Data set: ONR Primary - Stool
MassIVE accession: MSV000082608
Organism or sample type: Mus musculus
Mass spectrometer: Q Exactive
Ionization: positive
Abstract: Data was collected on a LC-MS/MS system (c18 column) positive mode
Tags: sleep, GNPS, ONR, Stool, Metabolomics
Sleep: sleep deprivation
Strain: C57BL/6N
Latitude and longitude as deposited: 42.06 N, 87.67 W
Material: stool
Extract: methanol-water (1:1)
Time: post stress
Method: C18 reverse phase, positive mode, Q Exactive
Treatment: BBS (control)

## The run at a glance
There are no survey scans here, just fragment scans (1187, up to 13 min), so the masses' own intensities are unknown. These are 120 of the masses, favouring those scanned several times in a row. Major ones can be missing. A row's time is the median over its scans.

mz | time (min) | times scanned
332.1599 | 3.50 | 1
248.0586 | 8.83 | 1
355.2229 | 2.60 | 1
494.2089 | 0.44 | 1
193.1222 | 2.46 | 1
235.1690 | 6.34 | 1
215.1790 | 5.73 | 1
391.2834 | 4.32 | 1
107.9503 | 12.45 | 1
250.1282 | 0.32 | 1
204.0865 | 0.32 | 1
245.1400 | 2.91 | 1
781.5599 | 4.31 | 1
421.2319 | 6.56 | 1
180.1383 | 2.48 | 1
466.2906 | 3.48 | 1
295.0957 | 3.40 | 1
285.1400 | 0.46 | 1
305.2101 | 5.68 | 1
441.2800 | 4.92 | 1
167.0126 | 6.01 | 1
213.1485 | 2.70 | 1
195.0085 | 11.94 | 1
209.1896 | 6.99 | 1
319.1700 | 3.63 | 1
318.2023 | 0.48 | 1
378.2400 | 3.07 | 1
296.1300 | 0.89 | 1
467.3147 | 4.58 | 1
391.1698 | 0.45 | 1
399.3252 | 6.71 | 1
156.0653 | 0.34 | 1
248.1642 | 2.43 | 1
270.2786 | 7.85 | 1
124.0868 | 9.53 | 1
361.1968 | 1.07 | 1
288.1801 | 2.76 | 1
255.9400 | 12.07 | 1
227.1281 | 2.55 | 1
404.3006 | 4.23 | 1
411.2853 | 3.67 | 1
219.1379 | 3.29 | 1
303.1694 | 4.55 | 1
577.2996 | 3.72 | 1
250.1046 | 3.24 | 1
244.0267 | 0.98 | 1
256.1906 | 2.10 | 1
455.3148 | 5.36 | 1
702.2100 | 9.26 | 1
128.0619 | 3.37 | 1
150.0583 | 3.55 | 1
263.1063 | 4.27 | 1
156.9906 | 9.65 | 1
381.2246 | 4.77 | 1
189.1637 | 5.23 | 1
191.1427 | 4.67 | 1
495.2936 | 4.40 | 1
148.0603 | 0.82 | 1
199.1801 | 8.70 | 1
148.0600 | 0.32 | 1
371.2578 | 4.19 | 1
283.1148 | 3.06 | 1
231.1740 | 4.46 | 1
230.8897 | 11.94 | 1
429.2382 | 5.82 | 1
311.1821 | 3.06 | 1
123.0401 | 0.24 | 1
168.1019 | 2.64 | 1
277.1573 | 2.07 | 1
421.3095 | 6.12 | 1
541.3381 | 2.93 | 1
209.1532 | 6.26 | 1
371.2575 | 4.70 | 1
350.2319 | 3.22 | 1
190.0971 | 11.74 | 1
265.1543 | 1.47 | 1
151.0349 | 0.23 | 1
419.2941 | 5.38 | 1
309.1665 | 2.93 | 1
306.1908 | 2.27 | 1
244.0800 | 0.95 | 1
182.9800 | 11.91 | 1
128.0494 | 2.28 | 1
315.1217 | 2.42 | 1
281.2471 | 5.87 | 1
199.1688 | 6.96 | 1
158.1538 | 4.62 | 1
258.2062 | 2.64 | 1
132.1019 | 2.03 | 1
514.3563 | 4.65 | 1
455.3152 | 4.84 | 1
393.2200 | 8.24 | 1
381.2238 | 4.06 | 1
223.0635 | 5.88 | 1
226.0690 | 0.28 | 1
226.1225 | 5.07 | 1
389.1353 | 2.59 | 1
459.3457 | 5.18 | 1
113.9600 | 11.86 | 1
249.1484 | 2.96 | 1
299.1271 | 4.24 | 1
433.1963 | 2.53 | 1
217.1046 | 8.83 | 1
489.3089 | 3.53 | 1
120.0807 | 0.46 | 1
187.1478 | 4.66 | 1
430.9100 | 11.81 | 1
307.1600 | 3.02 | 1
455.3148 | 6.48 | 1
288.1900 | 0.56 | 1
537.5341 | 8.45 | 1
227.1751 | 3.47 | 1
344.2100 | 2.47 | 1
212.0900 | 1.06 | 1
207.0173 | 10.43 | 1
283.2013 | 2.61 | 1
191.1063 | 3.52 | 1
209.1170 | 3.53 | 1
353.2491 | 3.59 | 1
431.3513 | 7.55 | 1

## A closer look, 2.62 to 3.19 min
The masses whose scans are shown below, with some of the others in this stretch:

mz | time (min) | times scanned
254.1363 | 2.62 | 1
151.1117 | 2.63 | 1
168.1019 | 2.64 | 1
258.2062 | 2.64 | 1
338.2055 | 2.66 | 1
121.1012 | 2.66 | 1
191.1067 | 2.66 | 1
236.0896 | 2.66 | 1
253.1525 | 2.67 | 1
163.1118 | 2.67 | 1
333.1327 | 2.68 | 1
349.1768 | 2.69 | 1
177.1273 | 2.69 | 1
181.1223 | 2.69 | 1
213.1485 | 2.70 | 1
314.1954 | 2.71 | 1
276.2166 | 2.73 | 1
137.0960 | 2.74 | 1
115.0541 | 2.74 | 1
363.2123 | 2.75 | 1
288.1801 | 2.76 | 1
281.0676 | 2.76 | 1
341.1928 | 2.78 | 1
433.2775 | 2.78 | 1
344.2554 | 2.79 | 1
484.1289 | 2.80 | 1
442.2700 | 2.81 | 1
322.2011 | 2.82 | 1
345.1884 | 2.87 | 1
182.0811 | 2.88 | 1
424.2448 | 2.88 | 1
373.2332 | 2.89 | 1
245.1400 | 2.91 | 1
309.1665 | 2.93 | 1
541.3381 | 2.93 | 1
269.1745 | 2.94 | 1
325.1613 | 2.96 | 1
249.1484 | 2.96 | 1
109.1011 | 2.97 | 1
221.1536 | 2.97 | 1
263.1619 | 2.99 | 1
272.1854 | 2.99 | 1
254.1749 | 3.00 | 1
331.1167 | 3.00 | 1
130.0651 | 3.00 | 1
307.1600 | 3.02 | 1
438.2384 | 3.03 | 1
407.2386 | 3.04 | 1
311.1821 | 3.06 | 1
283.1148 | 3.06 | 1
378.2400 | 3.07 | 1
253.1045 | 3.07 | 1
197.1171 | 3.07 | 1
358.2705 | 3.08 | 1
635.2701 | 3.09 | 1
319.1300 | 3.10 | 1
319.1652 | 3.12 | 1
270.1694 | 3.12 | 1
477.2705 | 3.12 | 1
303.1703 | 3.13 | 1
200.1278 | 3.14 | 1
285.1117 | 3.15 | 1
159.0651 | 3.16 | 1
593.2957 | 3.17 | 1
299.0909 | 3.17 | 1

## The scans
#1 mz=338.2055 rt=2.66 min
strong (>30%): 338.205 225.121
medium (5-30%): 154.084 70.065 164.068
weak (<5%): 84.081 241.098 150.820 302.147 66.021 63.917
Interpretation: Ion C15H29N3NaO4+, likely [M+Na]+ of C15H29N3O4; structure open. Confidence 0.83.
Peak formulas, by exact mass:
338.205: C15H29N3NaO4+ precursor
225.121: C9H18N2NaO3+
164.068: C7H11NNaO2+
154.084: C6H13NNaO2+
84.081: C5H10N+
70.065: C4H8N+

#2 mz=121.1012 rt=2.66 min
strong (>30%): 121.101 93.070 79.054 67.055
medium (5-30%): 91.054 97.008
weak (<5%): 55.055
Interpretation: The ion is C9H13+. Confidence 1.00.
Peak formulas, by exact mass:
121.101: C9H13+ precursor
93.070: C7H9+
91.054: C7H7+
79.054: C6H7+
67.055: C5H7+
55.055: C4H7+

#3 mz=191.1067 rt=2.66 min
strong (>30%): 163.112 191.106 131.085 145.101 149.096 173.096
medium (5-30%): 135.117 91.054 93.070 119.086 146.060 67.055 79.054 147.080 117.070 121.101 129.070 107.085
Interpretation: The ion is C12H15O2+. Confidence 1.00.
Peak formulas, by exact mass:
191.106: C12H15O2+ precursor
173.096: C12H13O+
163.112: C11H15O+
149.096: C10H13O+
147.080: C10H11O+
145.101: C11H13+
135.117: C10H15+
131.085: C10H11+
129.070: C10H9+
121.101: C9H13+
119.086: C9H11+
117.070: C9H9+
107.085: C8H11+
93.070: C7H9+
91.054: C7H7+
79.054: C6H7+
67.055: C5H7+

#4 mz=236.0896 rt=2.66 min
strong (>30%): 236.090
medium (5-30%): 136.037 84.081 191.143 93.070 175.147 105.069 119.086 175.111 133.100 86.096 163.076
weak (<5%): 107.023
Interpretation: Small ions: 133.100 C10H13+, 105.069 C8H9+, 93.070 C7H9+, 86.096 C5H12N+, 84.081 C5H10N+. Possible markers: 86.096 (leucine or isoleucine immonium), 84.081 (lysine or pipecolate immonium). Formula: undetermined. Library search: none.

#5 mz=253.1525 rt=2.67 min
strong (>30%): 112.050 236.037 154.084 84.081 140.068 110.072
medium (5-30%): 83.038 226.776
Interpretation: The ion is C11H22N2NaO3+. Another ion of the same compound would help confirm this.

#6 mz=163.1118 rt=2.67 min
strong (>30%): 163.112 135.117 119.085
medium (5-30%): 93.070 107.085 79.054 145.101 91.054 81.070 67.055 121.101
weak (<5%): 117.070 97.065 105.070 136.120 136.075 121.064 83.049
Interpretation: The ion is C11H15O+. Confidence 1.00.
Peak formulas, by exact mass:
163.112: C11H15O+ precursor
145.101: C11H13+
135.117: C10H15+
121.101: C9H13+
121.064: C8H9O+
119.085: C9H11+
117.070: C9H9+
107.085: C8H11+
105.070: C8H9+
97.065: C6H9O+
93.070: C7H9+
91.054: C7H7+
83.049: C5H7O+
81.070: C6H9+
79.054: C6H7+
67.055: C5H7+

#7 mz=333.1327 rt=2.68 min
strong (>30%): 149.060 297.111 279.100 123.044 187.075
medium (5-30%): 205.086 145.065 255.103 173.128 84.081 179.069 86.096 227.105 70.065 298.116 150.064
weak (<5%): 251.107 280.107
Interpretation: The ion is C18H21O6+. Confidence 1.00.
Peak formulas, by exact mass:
297.111: C18H17O4+
279.100: C18H15O3+
251.107: C17H15O2+
205.086: C12H13O3+
187.075: C12H11O2+
179.069: C10H11O3+
149.060: C9H9O2+
145.065: C10H9O+
123.044: C7H7O2+

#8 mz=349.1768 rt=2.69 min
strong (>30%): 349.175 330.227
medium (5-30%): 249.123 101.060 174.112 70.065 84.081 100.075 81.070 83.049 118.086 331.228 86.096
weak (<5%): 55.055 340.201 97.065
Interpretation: Small ions: 174.112 C8H16NO3+, 118.086 C5H12NO2+, 101.060 C5H9O2+, 100.075 C5H10NO+, 97.065 C6H9O+, 86.096 C5H12N+, 84.081 C5H10N+, 83.049 C5H7O+, 81.070 C6H9+, 70.065 C4H8N+, 55.055 C4H7+. Possible markers: 84.081 (lysine or pipecolate immonium), 70.065 (proline immonium). Formula: undetermined. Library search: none.

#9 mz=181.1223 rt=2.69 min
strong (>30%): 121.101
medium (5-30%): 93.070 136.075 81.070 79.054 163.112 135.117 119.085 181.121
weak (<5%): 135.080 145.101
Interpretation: Ion C11H17O2+, likely [M+H]+ of C11H16O2; structure open. Confidence 0.88.
Peak formulas, by exact mass:
181.121: C11H17O2+ precursor
163.112: C11H15O+
145.101: C11H13+
135.117: C10H15+
135.080: C9H11O+
121.101: C9H13+
119.085: C9H11+
93.070: C7H9+
81.070: C6H9+
79.054: C6H7+

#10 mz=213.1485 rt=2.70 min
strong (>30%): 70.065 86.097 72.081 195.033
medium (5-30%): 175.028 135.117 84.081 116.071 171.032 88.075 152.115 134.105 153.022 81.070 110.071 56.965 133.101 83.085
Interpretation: Small ions: 135.117 C10H15+, 83.085 C6H11+, 81.070 C6H9+. Formula: undetermined. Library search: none.

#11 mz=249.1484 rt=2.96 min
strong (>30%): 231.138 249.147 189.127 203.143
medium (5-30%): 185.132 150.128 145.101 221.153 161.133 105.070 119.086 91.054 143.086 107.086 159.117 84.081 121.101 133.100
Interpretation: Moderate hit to Terrecyclic Acid, C=C1C(=O)CC2C3CCC(C(=O)O)C12CC3(C)C; C15H20O3 as [M+H]+. The formula is firmer than the structure. Ambiguous: Haageanolide (C=C1C(=O)OC2C=C(C)CCC=C(C)C(O)CC12) fits too.
Peak formulas, by exact mass:
249.147: C15H21O3+ precursor
231.138: C15H19O2+
221.153: C14H21O2+
203.143: C14H19O+
189.127: C13H17O+
185.132: C14H17+
161.133: C12H17+
159.117: C12H15+
145.101: C11H13+
143.086: C11H11+
121.101: C9H13+
119.086: C9H11+
107.086: C8H11+
105.070: C8H9+

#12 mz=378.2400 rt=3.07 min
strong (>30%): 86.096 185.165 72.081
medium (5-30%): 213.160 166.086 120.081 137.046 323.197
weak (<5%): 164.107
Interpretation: Ion C20H32N3O4+, likely [M+H]+ of C20H31N3O4; structure open. Confidence 0.99.
Peak formulas, by exact mass:
323.197: C17H27N2O4+
213.160: C11H21N2O2+
185.165: C10H21N2O+
166.086: C9H12NO2+
164.107: C10H14NO+
120.081: C8H10N+
86.096: C5H12N+
72.081: C4H10N+
Structure candidates for C20H31N3O4 [M+H]+, most likely first:
Ile-Val-Phe, CCC(C)C(N)C(=O)NC(C(=O)NC(Cc1ccccc1)C(=O)O)C(C)C (0.44)
Leu-Val-Phe, CC(C)CC(N)C(=O)NC(C(=O)NC(Cc1ccccc1)C(=O)O)C(C)C (0.04)
Val-Ile-Phe, CCC(C)C(NC(=O)C(N)C(C)C)C(=O)NC(Cc1ccccc1)C(=O)O (0.03)
something else (0.49)

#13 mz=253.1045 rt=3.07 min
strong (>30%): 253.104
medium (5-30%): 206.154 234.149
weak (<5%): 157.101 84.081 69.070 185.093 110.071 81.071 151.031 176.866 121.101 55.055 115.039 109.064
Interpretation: Small ions: 121.101 C9H13+, 115.039 C5H7O3+, 110.071 C5H8N3+, 84.081 C5H10N+, 69.070 C5H9+, 55.055 C4H7+. Possible markers: 110.071 (histidine immonium), 84.081 (lysine or pipecolate immonium). Formula: undetermined. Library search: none.

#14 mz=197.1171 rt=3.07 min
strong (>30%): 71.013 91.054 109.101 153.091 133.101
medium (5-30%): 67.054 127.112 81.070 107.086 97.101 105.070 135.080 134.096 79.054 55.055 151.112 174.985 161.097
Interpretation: The ion is C11H17O3+. Confidence 0.99.
Peak formulas, by exact mass:
161.097: C11H13O+
153.091: C9H13O2+
151.112: C10H15O+
135.080: C9H11O+
133.101: C10H13+
127.112: C8H15O+
109.101: C8H13+
107.086: C8H11+
105.070: C8H9+
97.101: C7H13+
91.054: C7H7+
81.070: C6H9+
79.054: C6H7+
71.013: C3H3O2+
67.054: C5H7+
55.055: C4H7+

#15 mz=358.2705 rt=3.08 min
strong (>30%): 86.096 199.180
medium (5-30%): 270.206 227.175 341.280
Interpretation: Ion C18H36N3O4+, likely [M+H]+ of C18H35N3O4; structure open. Confidence 0.97.
Peak formulas, by exact mass:
270.206: C15H28NO3+
227.175: C12H23N2O2+
199.180: C11H23N2O+
86.096: C5H12N+
Structure candidates for C18H35N3O4 [M+H]+, most likely first:
Leu-leu-leu, CC(C)CC(N)C(=O)NC(CC(C)C)C(=O)NC(CC(C)C)C(=O)O (0.15)
Ile-Ile-Ile, CCC(C)C(N)C(=O)NC(C(=O)NC(C(=O)O)C(C)CC)C(C)CC (0.04)
something else (0.81)

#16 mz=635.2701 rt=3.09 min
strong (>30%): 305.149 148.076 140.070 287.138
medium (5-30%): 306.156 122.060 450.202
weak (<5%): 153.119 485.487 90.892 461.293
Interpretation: Best ion formula, uncertain: C31H41N2O12+. What was isolated is the M+2 isotope of that ion. Confidence 0.69.

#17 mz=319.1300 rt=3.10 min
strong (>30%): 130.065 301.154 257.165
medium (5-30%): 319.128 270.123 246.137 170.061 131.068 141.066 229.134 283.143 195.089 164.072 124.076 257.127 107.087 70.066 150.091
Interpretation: Small ions: 150.091 C9H12NO+, 141.066 C6H9N2O2+, 130.065 C9H8N+, 124.076 C7H10NO+, 70.066 C4H8N+. Possible markers: 130.065 (indole methylene). Formula: undetermined. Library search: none.

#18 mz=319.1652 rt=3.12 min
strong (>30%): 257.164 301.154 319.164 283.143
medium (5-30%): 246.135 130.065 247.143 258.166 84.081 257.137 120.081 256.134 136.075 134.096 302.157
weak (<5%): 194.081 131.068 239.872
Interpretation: Ion C17H23N2O4+, likely [M+H]+ of C17H22N2O4; structure open. Confidence 0.85.
Peak formulas, by exact mass:
319.164: C17H23N2O4+ precursor
301.154: C17H21N2O3+
283.143: C17H19N2O2+
257.164: C16H21N2O+
194.081: C10H12NO3+
136.075: C8H10NO+
134.096: C9H12N+
130.065: C9H8N+
120.081: C8H10N+
84.081: C5H10N+

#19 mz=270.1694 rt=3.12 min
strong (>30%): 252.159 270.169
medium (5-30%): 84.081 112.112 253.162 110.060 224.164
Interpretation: The ion is C14H24NO4+. Confidence 1.00.
Peak formulas, by exact mass:
270.169: C14H24NO4+ precursor
252.159: C14H22NO3+
224.164: C13H22NO2+
112.112: C7H14N+
110.060: C6H8NO+
84.081: C5H10N+
Structure candidates for C14H23NO4 [M+H]+, most likely first:
O=C(O)CCCCCCCC(=O)C=CC=NCCO (0.14)
CCCCCCCC(O)=C1C(=O)C(CCO)N=C1O (in silico) (0.03)
something else (0.83)

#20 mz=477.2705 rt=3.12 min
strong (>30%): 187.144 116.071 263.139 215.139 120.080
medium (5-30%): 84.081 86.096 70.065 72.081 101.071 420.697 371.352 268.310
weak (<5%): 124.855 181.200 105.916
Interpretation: Ion C24H37N4O6+, likely [M+H]+ of C24H36N4O6; structure open. Confidence 0.97. Class: Polypeptides.
Peak formulas, by exact mass:
263.139: C14H19N2O3+
215.139: C10H19N2O3+
187.144: C9H19N2O2+
120.080: C8H10N+
116.071: C5H10NO2+
101.071: C4H9N2O+
86.096: C5H12N+
84.081: C5H10N+
72.081: C4H10N+
70.065: C4H8N+
Structure candidates for C24H36N4O6 [M+H]+, most likely first:
CCC(C)C(NC(=O)C(N)C(C)O)C(=O)NC(Cc1ccccc1)C(=O)N1CCCC1C(=O)O (in silico) (0.19)
CC(C)CC(NC(=O)C(N)C(C)O)C(=O)NC(Cc1ccccc1)C(=O)N1CCCC1C(=O)O (in silico) (0.03)
something else (0.78)

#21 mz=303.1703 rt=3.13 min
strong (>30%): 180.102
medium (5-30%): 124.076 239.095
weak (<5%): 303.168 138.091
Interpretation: Best ion formula, uncertain: C17H23N2O3+. Confidence 0.53.
Peak formulas, by exact mass:
303.168: C17H23N2O3+ precursor
180.102: C10H14NO2+
138.091: C8H12NO+
124.076: C7H10NO+

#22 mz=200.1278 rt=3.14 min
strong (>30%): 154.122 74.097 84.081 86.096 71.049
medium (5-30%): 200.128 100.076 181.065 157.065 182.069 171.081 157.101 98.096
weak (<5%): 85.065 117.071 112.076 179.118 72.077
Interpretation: The ion is C10H18NO3+. Confidence 1.00.
Peak formulas, by exact mass:
200.128: C10H18NO3+ precursor
154.122: C9H16NO+
112.076: C6H10NO+
100.076: C5H10NO+
98.096: C6H12N+
86.096: C5H12N+
85.065: C5H9O+
84.081: C5H10N+
74.097: C4H12N+
71.049: C4H7O+

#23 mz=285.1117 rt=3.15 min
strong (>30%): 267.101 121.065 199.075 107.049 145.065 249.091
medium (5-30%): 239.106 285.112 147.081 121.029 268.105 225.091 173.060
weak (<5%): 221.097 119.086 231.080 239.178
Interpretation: Ion C17H17O4+, likely [M+H]+ of C17H16O4; structure open. Confidence 0.96.
Peak formulas, by exact mass:
285.112: C17H17O4+ precursor
267.101: C17H15O3+
249.091: C17H13O2+
239.106: C16H15O2+
231.080: C17H11O+
225.091: C15H13O2+
221.097: C16H13O+
199.075: C13H11O2+
173.060: C11H9O2+
147.081: C10H11O+
145.065: C10H9O+
121.065: C8H9O+
121.029: C7H5O2+
119.086: C9H11+
107.049: C7H7O+

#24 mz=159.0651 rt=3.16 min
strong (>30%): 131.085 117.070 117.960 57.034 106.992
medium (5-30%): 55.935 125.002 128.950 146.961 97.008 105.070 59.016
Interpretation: Best ion formula, uncertain: C7H11O4+. A better scan would help confirm this.

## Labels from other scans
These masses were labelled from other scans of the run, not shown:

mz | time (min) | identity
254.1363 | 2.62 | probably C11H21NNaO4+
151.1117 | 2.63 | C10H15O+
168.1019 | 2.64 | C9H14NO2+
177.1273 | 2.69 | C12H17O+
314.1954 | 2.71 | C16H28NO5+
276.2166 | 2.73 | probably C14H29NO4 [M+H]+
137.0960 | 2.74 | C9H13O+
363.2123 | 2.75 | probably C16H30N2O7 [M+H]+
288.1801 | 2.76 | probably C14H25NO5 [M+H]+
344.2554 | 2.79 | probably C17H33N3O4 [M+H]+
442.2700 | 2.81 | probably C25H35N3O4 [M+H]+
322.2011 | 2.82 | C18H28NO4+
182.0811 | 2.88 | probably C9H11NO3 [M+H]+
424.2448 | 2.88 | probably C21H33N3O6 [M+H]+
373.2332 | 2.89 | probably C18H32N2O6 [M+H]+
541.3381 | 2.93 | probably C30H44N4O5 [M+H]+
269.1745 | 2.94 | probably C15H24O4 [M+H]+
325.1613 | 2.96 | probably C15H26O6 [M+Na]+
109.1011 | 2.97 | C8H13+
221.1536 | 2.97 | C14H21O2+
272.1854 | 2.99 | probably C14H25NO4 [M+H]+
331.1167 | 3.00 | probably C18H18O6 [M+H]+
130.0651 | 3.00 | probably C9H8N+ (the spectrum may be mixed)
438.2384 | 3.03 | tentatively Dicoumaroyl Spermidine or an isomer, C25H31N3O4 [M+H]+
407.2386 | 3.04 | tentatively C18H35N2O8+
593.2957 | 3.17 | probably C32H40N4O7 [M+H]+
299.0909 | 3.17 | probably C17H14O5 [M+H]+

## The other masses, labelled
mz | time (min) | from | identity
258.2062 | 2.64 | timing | probably [M+H-H2O]+ of the molecule that gives 276.2166 (C14H29NO4)
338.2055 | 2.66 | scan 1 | probably C15H29N3O4 [M+Na]+
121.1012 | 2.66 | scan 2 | C9H13+
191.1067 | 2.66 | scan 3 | C12H15O2+
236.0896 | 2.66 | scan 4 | not assigned
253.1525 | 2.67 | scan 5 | probably C11H22N2NaO3+
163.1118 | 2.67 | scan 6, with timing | probably [M+H-H2O]+ of the molecule that gives 181.1223 (C11H16O2)
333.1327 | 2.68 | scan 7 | C18H21O6+
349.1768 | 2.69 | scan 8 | not assigned
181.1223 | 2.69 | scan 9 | probably C11H16O2 [M+H]+
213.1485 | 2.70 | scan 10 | not assigned
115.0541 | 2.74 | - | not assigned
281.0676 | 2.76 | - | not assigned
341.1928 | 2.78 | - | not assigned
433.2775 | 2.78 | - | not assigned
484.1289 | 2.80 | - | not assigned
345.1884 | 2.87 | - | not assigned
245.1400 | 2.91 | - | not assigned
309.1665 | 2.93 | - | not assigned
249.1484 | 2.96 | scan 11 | tentatively Terrecyclic Acid or an isomer, C15H20O3 [M+H]+
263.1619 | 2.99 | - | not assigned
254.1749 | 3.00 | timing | probably [M+H-H2O]+ of the molecule that gives 272.1854 (C14H25NO4)
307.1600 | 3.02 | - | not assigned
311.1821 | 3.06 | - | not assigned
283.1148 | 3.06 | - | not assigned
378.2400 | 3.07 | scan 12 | probably C20H31N3O4 [M+H]+
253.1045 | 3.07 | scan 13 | not assigned
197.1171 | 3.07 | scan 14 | C11H17O3+
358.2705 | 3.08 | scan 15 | probably C18H35N3O4 [M+H]+
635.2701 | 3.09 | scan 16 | perhaps an isotope peak of C31H41N2O12+
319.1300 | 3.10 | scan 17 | not assigned
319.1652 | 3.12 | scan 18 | probably C17H22N2O4 [M+H]+
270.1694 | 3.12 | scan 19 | C14H24NO4+
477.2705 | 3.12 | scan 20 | probably C24H36N4O6 [M+H]+
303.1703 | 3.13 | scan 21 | tentatively C17H23N2O3+
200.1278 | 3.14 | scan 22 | C10H18NO3+
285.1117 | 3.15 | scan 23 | probably C17H16O4 [M+H]+
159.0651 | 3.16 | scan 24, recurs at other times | tentatively C7H11O4+ (perhaps background, or a peak's tail)

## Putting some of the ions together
- At 2.69 min, 2 masses probably come from one molecule, C11H16O2: 181.1223 [M+H]+ and 163.1118 [M+H-H2O]+.
- At 2.73 min, 2 masses probably come from one molecule, C14H29NO4: 276.2166 [M+H]+ and 258.2062 [M+H-H2O]+.
- At 2.99 min, 2 masses probably come from one molecule, C14H25NO4: 272.1854 [M+H]+ and 254.1749 [M+H-H2O]+.